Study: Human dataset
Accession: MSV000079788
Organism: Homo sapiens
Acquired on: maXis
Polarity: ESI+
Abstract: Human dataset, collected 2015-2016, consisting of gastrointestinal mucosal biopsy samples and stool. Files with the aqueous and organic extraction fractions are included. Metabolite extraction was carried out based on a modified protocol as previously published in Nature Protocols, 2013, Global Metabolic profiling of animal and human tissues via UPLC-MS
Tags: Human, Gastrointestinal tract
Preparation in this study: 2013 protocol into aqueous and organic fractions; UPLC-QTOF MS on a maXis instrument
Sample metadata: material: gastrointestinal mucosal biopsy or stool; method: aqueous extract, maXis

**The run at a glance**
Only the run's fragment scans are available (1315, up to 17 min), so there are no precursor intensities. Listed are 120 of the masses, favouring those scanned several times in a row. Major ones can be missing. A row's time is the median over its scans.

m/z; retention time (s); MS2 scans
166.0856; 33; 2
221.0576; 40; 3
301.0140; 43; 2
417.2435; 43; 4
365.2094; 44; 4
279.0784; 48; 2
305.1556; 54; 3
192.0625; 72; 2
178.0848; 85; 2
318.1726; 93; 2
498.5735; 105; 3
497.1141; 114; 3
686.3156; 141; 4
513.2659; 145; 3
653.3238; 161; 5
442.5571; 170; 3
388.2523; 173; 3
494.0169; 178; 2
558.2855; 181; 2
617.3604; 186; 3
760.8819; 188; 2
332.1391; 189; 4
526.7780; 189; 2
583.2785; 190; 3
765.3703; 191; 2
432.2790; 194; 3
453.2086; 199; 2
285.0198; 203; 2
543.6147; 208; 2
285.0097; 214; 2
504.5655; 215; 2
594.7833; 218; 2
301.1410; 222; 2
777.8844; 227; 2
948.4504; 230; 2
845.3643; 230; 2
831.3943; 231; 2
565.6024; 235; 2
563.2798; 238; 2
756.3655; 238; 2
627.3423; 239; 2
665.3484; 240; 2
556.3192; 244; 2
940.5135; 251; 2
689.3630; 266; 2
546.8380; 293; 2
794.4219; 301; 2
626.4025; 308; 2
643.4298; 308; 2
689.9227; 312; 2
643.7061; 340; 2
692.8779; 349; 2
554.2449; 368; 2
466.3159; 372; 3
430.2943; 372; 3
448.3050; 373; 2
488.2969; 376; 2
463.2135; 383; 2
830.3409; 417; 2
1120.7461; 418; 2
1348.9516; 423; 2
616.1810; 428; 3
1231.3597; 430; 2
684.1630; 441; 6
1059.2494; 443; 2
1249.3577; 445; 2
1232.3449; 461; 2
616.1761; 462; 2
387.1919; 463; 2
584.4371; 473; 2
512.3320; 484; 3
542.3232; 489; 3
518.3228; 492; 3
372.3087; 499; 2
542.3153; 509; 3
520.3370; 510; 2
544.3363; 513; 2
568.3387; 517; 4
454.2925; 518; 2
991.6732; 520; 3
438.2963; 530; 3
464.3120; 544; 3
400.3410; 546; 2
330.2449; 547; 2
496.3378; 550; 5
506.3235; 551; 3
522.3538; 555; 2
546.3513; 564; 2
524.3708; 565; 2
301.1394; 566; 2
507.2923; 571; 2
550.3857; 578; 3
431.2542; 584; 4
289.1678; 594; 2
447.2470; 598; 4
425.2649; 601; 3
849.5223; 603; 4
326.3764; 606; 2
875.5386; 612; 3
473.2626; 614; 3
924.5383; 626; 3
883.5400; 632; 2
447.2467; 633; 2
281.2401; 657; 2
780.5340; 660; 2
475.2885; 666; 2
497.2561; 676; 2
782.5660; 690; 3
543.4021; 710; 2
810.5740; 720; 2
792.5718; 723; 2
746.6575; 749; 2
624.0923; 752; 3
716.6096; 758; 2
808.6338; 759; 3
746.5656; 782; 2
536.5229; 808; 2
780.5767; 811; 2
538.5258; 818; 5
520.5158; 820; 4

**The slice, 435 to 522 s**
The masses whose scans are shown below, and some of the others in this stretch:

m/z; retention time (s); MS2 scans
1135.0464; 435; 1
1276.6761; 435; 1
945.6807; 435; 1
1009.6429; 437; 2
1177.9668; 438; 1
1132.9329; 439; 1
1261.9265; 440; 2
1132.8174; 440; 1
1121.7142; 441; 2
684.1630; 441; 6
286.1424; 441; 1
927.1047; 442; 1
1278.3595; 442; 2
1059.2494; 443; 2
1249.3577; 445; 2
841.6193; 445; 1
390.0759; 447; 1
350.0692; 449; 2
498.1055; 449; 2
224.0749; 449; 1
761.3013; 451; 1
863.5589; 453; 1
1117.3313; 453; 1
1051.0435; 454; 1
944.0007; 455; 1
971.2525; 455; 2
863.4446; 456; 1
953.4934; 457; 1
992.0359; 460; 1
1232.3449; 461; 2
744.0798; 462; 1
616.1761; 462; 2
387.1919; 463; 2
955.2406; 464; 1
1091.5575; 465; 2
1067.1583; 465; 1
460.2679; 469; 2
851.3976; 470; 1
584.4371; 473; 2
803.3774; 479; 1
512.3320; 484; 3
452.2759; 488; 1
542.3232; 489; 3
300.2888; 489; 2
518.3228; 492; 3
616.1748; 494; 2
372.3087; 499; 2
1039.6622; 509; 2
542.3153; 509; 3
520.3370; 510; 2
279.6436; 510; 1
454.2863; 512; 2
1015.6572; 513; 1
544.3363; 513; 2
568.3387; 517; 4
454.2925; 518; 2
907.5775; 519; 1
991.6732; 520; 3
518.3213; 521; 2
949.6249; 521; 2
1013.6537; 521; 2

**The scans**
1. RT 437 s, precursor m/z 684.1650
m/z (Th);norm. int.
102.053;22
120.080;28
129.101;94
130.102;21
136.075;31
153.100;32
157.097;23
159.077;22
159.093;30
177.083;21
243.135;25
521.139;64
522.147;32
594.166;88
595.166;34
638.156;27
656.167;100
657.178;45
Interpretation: Neutral losses: CO to 656.167, CH2O2 to 638.156. Small ions: 102.053 C4H8NO2+.

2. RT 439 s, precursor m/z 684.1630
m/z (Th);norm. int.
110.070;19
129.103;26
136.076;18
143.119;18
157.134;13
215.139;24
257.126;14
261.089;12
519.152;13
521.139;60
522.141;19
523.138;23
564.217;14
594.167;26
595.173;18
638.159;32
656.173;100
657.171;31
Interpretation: Neutral losses: CH2O2 to 638.159. Small ions: 143.119 C7H15N2O+.

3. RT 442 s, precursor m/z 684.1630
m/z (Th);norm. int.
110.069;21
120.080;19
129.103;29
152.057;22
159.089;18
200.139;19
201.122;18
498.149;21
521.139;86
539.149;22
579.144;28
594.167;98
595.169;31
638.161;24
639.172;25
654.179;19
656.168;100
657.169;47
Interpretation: Neutral losses: CO to 656.168.

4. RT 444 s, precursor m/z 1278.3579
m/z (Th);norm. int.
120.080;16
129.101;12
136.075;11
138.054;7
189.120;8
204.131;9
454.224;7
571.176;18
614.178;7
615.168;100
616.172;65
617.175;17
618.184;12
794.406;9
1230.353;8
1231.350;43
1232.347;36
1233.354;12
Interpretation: Neutral losses: CH2O2 to 1232.347.

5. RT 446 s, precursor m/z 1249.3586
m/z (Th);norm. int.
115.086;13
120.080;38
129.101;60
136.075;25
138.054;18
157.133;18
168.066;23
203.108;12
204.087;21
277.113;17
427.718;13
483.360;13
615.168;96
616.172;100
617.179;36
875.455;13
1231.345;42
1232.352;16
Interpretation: Neutral losses: H2O to 1231.345. Small ions: 115.086 C5H11N2O+.

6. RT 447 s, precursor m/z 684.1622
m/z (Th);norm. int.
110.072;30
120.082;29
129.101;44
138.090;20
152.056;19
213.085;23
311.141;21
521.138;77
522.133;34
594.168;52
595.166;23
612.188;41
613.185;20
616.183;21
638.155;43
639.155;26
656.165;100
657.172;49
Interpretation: Neutral losses: CO to 656.165, CH2O2 to 638.155.

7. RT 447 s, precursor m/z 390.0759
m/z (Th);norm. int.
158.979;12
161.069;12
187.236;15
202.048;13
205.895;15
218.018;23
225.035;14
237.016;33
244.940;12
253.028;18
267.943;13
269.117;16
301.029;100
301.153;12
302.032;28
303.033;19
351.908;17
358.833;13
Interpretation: Ranked ion formulas (unconfirmed): C17H16N3O6S+, score 0.15.

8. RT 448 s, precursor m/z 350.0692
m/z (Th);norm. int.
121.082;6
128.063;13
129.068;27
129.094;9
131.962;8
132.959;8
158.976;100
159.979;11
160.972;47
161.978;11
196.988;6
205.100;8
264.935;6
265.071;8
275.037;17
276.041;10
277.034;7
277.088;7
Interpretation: Neutral losses: C2H5NO2 to 275.037. Tentative composition C18H18Cl2NO2+. A better scan would help confirm this.

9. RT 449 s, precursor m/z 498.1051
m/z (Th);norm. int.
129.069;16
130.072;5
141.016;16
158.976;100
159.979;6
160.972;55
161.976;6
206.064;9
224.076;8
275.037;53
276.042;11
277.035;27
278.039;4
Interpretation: Fragment formulas: 275.037 C16H13Cl2+, 206.064 C7H12NO6+, 160.972 C4HO7+, 158.976 C7H5Cl2+, 141.016 C6H5O4+, 129.069 C10H9+. Tentative composition C23H26Cl2NO7+.

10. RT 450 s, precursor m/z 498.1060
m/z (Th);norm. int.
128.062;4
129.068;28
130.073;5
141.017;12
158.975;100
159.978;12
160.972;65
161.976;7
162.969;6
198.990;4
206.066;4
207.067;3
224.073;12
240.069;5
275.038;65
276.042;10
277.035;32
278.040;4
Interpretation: Assigned ions: 275.038 C16H13Cl2+, 160.972 C4HO7+, 158.975 C7H5Cl2+, 129.068 C10H9+. Tentative composition C23H26Cl2NO7+.
Ranked candidates for C23H25Cl2NO7 [M+H]+:
- CN(OC1OC(C(=O)O)C(O)C(O)C1O)C1CCC(c2ccc(Cl)c(Cl)c2)c2ccccc21 (9%)
- CON(C1CCC(c2ccc(Cl)c(Cl)c2)c2ccccc21)C1OC(C(=O)O)C(O)C(O)C1O (in silico) (7%)
- none of these (84%)

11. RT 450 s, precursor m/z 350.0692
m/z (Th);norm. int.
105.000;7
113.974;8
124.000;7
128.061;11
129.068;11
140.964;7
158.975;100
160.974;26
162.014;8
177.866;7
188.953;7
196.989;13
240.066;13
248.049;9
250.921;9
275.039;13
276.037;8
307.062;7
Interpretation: Neutral losses: C2H5NO2 to 275.039. Peaks explained: 275.039 C16H13Cl2+, 158.975 C7H5Cl2+, 129.068 C10H9+. Tentative composition C18H18Cl2NO2+.

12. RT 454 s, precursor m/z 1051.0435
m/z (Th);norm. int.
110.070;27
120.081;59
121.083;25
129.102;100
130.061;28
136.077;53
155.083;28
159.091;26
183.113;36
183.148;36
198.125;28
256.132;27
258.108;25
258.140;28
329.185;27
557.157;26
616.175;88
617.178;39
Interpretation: No annotation.

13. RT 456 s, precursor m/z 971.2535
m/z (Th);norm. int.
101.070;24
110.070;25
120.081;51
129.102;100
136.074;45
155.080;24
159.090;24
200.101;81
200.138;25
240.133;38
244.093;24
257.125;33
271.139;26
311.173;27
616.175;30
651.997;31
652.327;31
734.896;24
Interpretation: Small ions: 101.070 C4H9N2O+.

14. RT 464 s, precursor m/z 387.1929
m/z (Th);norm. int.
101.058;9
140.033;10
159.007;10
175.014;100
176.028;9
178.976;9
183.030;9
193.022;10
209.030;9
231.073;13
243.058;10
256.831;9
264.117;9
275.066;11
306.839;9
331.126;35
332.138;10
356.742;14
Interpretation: Likely formula C21H26N2O5 ([M+H]+, ion C21H27N2O5+). A better scan would help confirm this.

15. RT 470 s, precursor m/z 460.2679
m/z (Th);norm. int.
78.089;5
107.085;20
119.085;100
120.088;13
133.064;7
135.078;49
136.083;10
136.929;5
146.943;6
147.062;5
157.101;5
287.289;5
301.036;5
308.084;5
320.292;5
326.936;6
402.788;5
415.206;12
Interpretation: Neutral losses: C2H7N to 415.206. Ion formula C26H38NO6+; adduct and structure open. A better scan would help confirm this.

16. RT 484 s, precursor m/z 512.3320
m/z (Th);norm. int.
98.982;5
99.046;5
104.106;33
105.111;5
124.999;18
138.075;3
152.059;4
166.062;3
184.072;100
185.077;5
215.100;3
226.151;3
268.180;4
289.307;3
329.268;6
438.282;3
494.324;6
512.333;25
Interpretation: Fragments: 184.072 C5H15NO4P+, 124.999 C2H6O4P+, 104.106 C5H14NO+. Tentative composition C24H51NO8P+. Likely class: Glycerophospholipids.

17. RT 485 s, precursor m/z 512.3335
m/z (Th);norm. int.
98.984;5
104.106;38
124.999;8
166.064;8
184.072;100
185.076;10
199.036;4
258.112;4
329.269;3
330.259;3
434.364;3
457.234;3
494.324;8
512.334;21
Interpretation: Assigned product ions: 494.324 C24H49NO7P+, 184.072 C5H15NO4P+, 166.064 C12H8N+, 124.999 C2H6O4P+, 104.106 C5H14NO+, 98.984 H4O4P+. A weak lead: LPC 16:0;O, C24H50NO8P, [M+H]+.

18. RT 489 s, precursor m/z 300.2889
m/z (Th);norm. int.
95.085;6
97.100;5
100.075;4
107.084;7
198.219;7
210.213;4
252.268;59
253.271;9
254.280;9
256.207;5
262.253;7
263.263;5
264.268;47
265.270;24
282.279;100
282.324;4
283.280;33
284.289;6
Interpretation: Neutral losses: H2O to 282.279, 2 H2O to 264.268. Ion formula C18H38NO2+; adduct and structure open. A better scan would help confirm this.

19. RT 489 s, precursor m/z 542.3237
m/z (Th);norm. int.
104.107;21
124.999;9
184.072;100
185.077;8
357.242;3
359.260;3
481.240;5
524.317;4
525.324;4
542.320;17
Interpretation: Assigned product ions: 184.072 C5H15NO4P+, 124.999 C2H6O4P+, 104.107 C5H14NO+. Likely the lipid LPC 20:5 (C28H48NO7P, [M+H]+).

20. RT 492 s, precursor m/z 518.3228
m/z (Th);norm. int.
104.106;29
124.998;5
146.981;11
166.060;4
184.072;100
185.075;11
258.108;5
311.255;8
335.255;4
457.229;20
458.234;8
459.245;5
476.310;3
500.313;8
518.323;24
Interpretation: Assigned product ions: 500.313 C26H47NO6P+, 184.072 C5H15NO4P+, 104.106 C5H14NO+. Likely the lipid LPC 18:3 (C26H48NO7P, [M+H]+).

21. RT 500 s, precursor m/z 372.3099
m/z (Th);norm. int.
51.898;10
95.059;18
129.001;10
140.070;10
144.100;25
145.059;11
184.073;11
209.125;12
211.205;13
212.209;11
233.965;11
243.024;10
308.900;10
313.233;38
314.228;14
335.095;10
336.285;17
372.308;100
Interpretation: Neutral losses: 2 H2O to 336.285, C3H9N to 313.233. Ion formula C21H42NO4+; adduct and structure open. A better scan would help confirm this.

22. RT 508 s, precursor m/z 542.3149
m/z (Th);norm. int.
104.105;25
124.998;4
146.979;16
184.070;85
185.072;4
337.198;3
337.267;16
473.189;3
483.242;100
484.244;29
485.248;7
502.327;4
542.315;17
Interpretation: Neutral losses: C3H9N to 483.242. A weak lead: LPC 18:2, C26H50NO7P, [M+Na]+. A better scan would help confirm this.

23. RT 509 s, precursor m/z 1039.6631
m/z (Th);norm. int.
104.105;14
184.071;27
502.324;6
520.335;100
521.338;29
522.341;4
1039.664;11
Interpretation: Appears at about the same time as scan 22, and together they fit one molecule, C26H50NO7P, as [M+Na]+ there and [2M+H]+ here. So this ion is probably C52H101N2O14P2+.

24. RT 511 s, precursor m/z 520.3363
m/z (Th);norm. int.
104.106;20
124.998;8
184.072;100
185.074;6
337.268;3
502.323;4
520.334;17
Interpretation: Appears at about the same time as scan 22, and together they fit one molecule, C26H50NO7P, as [M+Na]+ there and [M+H]+ here. Fragments: 184.072 C5H15NO4P+, 124.998 C2H6O4P+, 104.106 C5H14NO+. Fragments are those of a lysophosphatidylcholine. Mass fits LPC 18:2, C26H50NO7P, as [M+H]+. The chain is known only by its carbons and double bonds.

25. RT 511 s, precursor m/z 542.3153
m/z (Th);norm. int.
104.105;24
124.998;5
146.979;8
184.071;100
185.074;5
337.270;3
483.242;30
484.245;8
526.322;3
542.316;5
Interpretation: Appears at about the same time as scan 24, and the two masses fit one molecule, C26H50NO7P, as [M+H]+ there and [M+Na]+ here. So this ion is probably C26H50NNaO7P+.

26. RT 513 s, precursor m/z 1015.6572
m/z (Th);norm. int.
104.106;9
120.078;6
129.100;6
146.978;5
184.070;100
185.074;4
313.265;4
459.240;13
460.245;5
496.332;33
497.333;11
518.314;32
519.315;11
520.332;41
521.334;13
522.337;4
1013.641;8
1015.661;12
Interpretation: Tentative composition C48H100N2NaO14P2+. The selected precursor is its M+2 isotope peak.

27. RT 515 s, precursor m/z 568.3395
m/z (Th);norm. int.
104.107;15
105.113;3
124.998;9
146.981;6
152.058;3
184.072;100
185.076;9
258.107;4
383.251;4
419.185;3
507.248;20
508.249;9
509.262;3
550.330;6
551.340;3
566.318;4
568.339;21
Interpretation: A weak lead: LPC 22:6, C30H50NO7P, [M+H]+. A better scan would help confirm this.

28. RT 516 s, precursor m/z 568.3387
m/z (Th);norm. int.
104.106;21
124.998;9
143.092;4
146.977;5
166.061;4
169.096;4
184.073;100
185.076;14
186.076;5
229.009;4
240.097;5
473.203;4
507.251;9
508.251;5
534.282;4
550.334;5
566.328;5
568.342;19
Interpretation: Assigned ions: 240.097 C8H19NO5P+, 166.061 C5H13NO3P+, 124.998 C2H6O4P+, 104.106 C5H14NO+. Likely the lipid LPC 22:6 (C30H50NO7P, [M+H]+).

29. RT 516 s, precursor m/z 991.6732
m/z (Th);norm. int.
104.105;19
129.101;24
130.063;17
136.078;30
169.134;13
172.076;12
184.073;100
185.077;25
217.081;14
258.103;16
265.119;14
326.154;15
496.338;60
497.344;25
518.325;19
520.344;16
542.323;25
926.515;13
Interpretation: Ion formula C48H101N2O14P2+; adduct and structure open. A better scan would help confirm this.

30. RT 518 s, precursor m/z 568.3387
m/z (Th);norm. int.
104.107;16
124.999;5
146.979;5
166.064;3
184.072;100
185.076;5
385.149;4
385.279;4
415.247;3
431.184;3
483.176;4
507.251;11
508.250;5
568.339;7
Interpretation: Peaks explained: 184.072 C5H15NO4P+, 124.999 C2H6O4P+, 104.107 C5H14NO+. A weak lead: LPC 22:6, C30H50NO7P, [M+H]+.

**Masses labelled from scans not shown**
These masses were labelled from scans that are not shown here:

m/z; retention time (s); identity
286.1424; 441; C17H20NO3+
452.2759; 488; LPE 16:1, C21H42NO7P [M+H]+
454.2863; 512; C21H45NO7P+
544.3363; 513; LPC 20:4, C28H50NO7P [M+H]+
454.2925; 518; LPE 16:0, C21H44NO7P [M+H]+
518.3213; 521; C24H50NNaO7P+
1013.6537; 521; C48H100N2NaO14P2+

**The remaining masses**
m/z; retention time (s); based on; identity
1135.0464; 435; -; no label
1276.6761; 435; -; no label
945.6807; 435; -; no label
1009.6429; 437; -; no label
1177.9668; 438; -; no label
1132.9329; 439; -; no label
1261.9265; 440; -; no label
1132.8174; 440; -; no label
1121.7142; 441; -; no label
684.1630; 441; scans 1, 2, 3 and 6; no label
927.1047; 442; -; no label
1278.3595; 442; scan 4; no label
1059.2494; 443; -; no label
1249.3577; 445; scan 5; no label
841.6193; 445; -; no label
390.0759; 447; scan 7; no label
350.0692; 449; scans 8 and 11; tentatively C18H18Cl2NO2+
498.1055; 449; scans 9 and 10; tentatively C23H26Cl2NO7+
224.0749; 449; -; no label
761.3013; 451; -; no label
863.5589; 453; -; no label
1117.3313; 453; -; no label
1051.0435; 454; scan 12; no label
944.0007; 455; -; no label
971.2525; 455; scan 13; no label
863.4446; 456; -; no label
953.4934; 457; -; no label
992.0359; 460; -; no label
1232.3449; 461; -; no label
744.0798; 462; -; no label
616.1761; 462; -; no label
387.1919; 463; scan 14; probably C21H26N2O5 [M+H]+
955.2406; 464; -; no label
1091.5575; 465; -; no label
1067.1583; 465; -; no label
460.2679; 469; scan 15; probably C26H38NO6+
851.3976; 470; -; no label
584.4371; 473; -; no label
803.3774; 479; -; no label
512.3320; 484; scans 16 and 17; tentatively LPC 16:0;O, C24H50NO8P [M+H]+
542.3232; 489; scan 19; likely LPC 20:5, C28H48NO7P [M+H]+
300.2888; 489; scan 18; probably C18H38NO2+
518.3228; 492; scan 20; likely LPC 18:3, C26H48NO7P [M+H]+
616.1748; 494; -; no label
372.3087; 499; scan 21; probably C21H42NO4+
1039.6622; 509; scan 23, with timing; probably [2M+H]+ of the molecule that gives 520.3370 (LPC 18:2)
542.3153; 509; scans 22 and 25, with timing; probably [M+Na]+ of the molecule that gives 520.3370 (LPC 18:2)
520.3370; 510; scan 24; LPC 18:2, C26H50NO7P [M+H]+
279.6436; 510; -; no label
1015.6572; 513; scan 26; perhaps an isotope peak of C48H100N2NaO14P2+
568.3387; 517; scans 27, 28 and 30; likely LPC 22:6, C30H50NO7P [M+H]+
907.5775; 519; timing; probably [2M+H]+ of the molecule that gives 454.2925 (LPE 16:0)
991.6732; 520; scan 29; probably C48H101N2O14P2+
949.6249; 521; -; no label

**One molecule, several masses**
- At 510 s, 3 masses probably come from one molecule, LPC 18:2 (C26H50NO7P): 520.3370 [M+H]+, 542.3153 [M+Na]+ and 1039.6622 [2M+H]+.
- At 518 s, 2 masses probably come from one molecule, LPE 16:0 (C21H44NO7P): 454.2925 [M+H]+ and 907.5775 [2M+H]+.